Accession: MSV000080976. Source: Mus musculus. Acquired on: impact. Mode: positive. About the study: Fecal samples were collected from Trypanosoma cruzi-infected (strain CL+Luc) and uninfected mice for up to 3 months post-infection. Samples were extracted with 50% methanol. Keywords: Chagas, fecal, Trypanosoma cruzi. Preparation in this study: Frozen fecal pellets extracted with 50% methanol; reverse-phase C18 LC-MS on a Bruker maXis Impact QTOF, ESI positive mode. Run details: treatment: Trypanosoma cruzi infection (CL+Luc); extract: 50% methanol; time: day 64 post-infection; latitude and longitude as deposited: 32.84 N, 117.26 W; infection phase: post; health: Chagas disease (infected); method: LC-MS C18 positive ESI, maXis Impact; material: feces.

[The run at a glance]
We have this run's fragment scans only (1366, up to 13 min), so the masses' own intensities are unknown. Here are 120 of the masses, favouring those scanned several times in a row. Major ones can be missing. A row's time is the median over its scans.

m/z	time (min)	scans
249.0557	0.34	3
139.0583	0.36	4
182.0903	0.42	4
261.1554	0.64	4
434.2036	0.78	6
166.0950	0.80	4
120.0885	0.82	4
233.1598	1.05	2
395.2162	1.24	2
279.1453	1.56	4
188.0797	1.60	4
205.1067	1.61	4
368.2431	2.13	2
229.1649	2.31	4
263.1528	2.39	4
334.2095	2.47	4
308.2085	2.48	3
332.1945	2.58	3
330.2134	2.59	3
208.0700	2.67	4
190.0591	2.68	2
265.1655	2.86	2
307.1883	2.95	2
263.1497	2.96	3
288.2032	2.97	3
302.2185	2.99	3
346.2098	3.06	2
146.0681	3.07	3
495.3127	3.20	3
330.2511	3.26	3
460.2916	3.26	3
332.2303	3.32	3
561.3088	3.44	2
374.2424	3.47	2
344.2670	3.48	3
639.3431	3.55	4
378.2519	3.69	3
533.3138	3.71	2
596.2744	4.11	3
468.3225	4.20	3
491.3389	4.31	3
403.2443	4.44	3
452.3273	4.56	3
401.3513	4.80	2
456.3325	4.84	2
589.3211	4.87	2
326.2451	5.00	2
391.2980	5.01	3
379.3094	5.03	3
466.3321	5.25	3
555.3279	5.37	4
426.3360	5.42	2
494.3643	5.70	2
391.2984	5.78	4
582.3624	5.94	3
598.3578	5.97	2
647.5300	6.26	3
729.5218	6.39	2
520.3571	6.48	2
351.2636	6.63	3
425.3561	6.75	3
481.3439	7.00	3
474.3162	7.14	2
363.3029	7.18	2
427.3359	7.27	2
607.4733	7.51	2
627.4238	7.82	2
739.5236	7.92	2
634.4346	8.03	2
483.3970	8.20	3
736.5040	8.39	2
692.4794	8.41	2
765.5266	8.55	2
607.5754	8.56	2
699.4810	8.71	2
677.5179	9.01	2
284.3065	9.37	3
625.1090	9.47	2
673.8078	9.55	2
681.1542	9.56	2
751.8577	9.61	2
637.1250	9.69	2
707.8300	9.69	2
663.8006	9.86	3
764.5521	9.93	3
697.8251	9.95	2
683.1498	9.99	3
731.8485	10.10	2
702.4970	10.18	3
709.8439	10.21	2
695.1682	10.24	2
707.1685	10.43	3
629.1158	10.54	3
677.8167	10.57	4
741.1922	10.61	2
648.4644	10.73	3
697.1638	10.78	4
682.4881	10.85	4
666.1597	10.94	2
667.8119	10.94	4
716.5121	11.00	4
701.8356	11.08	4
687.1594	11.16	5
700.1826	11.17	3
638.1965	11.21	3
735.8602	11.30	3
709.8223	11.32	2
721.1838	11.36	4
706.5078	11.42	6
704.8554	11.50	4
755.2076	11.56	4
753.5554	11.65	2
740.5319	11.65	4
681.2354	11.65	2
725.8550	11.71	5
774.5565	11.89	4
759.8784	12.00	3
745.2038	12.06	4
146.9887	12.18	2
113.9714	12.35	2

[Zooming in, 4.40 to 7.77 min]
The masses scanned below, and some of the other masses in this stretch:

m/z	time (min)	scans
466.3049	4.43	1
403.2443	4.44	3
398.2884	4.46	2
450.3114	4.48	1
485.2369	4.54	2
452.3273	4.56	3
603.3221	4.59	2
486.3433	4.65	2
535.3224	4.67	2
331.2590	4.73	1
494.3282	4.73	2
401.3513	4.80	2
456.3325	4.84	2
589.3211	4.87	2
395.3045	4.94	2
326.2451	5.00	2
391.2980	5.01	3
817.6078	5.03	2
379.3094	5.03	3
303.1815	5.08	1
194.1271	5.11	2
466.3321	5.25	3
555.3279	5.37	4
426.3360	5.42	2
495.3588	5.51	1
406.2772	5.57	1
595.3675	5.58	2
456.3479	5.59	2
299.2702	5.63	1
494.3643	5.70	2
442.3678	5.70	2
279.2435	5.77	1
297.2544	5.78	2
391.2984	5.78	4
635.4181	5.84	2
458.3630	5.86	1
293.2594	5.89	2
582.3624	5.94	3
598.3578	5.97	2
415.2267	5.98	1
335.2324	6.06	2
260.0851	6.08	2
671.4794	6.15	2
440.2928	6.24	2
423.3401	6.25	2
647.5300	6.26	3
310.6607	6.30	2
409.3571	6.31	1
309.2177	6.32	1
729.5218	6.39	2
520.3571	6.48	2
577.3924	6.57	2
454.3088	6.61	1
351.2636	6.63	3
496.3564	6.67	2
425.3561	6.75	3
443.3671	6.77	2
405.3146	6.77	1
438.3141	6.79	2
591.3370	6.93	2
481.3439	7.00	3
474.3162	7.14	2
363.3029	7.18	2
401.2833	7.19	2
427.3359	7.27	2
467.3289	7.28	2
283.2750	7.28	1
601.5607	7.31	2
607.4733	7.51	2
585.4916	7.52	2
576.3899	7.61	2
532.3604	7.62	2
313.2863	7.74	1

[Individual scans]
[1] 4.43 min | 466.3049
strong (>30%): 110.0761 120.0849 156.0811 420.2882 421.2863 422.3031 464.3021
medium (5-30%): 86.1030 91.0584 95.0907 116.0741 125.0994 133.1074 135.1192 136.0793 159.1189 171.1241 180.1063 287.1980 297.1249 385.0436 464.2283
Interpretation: Mass differences fit CH3NO to 421.2863.

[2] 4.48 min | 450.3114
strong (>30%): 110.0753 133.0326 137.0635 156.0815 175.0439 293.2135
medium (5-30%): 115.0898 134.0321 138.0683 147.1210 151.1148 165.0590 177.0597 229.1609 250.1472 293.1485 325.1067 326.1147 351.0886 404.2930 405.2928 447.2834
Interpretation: Mass differences fit CH3NO to 405.2928.

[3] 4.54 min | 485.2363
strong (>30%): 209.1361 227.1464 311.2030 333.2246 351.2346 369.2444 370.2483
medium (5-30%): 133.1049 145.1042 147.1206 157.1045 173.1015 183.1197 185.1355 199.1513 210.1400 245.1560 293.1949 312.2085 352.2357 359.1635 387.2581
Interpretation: Tentative composition C24H38O8P+. Much of the strong signal is not assigned to this ion.

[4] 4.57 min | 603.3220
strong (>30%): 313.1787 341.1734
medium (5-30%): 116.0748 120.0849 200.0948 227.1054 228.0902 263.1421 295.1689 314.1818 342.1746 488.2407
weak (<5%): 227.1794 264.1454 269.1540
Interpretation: C34H43N4O6+; most likely C34H42N4O6 as [M+H]+. No structure assigned. A better scan would help confirm this. (p = 0.70).
Annotated peaks:
- 488.2407: C32H30N3O2+
- 341.1734: C16H25N2O6+
- 313.1787: C15H25N2O5+
- 269.1540: C18H21O2+
- 263.1421: C14H19N2O3+
- 227.1794: C17H23+
- 227.1054: C10H15N2O4+

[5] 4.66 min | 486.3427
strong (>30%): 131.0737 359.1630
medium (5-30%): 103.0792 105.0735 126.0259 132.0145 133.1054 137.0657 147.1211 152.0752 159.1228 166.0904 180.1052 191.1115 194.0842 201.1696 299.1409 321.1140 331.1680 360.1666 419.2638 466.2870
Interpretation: Unknown.

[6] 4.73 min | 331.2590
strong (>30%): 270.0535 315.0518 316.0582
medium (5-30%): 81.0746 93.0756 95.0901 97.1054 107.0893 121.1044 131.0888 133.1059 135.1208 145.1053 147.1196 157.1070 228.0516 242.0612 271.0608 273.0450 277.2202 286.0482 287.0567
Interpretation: Not annotated.

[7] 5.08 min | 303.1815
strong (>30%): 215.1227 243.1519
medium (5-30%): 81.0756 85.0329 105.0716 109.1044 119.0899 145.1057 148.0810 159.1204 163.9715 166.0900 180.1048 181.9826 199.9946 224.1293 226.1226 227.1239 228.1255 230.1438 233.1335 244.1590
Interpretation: No confident match or formula.

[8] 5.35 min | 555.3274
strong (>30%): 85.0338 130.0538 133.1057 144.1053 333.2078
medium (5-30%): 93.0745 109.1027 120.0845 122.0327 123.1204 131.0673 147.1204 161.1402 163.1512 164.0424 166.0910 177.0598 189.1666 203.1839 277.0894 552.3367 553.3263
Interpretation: Unknown.

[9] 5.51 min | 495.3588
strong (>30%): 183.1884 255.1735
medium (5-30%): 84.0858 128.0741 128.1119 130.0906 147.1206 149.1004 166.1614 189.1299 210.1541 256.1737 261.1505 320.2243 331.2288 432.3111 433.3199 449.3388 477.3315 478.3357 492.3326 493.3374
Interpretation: Mass differences fit NH3 to 478.3357.

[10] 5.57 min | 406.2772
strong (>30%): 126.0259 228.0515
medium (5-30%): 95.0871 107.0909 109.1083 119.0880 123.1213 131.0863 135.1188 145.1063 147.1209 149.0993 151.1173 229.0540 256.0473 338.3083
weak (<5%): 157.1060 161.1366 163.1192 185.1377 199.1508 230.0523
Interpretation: No annotation.

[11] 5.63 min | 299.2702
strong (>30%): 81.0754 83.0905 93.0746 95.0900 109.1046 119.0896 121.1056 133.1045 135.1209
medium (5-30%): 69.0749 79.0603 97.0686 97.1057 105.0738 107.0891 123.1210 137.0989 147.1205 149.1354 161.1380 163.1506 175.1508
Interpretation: Tentative composition C17H35N2O2+. The call may need more than this one scan. Much of the strong signal is not assigned to this ion.

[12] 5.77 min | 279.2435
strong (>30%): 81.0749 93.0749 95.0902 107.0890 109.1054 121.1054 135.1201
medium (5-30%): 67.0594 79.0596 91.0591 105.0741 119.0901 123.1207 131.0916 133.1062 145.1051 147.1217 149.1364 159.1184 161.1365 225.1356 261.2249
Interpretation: Not annotated.

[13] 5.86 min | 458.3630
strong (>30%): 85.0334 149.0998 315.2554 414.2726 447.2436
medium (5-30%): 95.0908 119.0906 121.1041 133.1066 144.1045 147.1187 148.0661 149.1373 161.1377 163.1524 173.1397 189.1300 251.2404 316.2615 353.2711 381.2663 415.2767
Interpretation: Not annotated.

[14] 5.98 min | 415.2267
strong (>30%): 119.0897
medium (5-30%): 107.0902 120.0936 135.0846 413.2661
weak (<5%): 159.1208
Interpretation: Tentative composition C23H36KO4+. Another ion of the same compound would help confirm this. Much of the strong signal is not assigned to this ion.

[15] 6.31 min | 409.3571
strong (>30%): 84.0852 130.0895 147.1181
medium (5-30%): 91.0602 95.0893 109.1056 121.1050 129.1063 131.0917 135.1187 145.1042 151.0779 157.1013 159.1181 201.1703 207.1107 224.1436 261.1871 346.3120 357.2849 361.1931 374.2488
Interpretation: Not annotated.

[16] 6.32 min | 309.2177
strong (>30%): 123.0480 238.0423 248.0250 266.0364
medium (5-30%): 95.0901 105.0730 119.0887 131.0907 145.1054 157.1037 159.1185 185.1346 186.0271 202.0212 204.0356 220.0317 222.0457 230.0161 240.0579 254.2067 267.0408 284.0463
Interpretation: Probably not a sample metabolite as such: calcium adduct ion, CaC11H33N4O3+. (p = 0.54)

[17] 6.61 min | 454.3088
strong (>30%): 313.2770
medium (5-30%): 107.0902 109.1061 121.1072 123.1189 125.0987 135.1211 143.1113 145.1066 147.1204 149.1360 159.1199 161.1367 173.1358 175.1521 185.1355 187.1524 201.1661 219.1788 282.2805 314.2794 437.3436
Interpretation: No annotation.

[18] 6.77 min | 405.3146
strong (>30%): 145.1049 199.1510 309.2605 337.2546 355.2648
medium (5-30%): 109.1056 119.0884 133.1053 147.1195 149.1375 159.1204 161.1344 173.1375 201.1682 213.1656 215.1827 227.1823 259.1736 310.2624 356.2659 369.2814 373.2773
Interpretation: Mass differences fit C5H8 to 337.2546.

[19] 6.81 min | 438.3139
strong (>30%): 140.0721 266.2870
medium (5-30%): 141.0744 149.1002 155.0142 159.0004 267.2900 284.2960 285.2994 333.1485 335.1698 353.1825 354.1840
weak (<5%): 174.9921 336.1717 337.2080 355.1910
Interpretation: Tentative formulas, best first: C27H40N3O2+ 0.09.

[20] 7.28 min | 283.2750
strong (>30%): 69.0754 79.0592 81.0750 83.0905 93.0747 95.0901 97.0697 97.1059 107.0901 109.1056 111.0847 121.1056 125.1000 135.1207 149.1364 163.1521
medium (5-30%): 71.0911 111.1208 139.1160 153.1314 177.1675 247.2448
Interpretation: Tentative composition C17H35N2O+. The call may need more than this one scan. Much of the strong signal is not assigned to this ion.

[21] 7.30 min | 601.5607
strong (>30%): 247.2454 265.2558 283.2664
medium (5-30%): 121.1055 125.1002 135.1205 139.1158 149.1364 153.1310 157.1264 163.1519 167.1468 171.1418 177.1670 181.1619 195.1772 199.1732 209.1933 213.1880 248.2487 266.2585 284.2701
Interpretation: Tentative formulas, best first: C40H73O3+ 0.48.

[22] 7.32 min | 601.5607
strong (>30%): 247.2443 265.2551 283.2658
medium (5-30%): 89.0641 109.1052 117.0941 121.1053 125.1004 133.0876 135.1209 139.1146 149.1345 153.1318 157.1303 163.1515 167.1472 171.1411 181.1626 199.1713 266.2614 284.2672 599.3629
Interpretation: Not annotated.

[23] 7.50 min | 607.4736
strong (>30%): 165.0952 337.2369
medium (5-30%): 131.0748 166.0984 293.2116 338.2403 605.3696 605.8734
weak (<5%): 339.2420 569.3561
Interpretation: Tentative composition C38H64NaO4+. Another ion of the same compound would help confirm this.

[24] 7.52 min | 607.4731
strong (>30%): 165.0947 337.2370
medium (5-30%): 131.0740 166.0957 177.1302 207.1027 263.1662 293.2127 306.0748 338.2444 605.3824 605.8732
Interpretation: Tentative formulas, best first: C32H67N2O6S+ 0.12.

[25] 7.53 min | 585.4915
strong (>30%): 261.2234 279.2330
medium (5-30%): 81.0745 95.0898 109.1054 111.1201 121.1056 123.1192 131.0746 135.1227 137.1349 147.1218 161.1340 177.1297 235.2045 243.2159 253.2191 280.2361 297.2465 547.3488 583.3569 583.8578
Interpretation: No confident match or formula.

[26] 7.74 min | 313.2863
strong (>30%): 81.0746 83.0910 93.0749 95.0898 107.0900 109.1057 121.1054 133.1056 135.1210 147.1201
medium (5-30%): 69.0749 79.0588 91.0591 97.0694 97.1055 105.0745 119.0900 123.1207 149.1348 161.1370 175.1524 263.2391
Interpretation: Tentative composition C18H37N2O2+. A better scan would help confirm this. Much of the strong signal is not assigned to this ion.

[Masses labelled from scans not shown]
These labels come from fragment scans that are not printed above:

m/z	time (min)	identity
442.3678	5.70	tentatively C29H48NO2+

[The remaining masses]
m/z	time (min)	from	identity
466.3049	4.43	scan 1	unknown
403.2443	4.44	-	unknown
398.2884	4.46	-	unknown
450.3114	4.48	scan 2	unknown
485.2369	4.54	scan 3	tentatively C24H38O8P+ (the spectrum may be mixed)
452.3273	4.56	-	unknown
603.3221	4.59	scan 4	probably C34H42N4O6 [M+H]+
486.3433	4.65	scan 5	unknown
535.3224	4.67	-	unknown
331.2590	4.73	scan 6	unknown
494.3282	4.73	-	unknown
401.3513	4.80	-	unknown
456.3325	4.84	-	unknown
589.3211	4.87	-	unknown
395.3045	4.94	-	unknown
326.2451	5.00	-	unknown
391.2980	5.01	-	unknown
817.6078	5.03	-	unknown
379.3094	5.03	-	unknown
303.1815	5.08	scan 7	unknown
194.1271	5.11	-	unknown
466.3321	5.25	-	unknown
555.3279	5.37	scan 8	unknown
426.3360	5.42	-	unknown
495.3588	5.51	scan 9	unknown
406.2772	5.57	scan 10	unknown
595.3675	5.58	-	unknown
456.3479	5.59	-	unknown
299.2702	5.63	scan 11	tentatively C17H35N2O2+ (the spectrum may be mixed)
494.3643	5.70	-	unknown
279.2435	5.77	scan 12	unknown
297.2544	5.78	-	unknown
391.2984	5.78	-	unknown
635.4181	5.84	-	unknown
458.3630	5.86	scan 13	unknown
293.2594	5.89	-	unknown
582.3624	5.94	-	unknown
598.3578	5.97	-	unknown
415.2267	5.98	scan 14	tentatively C23H36KO4+ (the spectrum may be mixed)
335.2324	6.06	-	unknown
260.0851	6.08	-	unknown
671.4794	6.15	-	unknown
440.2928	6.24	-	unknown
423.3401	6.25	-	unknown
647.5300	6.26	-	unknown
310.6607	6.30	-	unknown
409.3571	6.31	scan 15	unknown
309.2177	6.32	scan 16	probably a calcium adduct ion
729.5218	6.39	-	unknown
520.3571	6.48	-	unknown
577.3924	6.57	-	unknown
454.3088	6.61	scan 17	unknown
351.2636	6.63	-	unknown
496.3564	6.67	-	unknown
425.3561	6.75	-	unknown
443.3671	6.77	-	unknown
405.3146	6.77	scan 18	unknown
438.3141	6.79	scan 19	unknown
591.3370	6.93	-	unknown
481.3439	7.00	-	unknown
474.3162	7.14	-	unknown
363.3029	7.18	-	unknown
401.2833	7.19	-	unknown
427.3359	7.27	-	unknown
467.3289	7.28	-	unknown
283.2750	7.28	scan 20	tentatively C17H35N2O+ (the spectrum may be mixed)
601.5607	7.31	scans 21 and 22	unknown
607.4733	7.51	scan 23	tentatively C38H64NaO4+
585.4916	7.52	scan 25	unknown
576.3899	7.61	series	likely an ethoxylated polymer, in a series 44.026 Da apart in neutral mass
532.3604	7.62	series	likely an ethoxylated polymer, in a series 44.026 Da apart in neutral mass
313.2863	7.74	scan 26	tentatively C18H37N2O2+ (the spectrum may be mixed)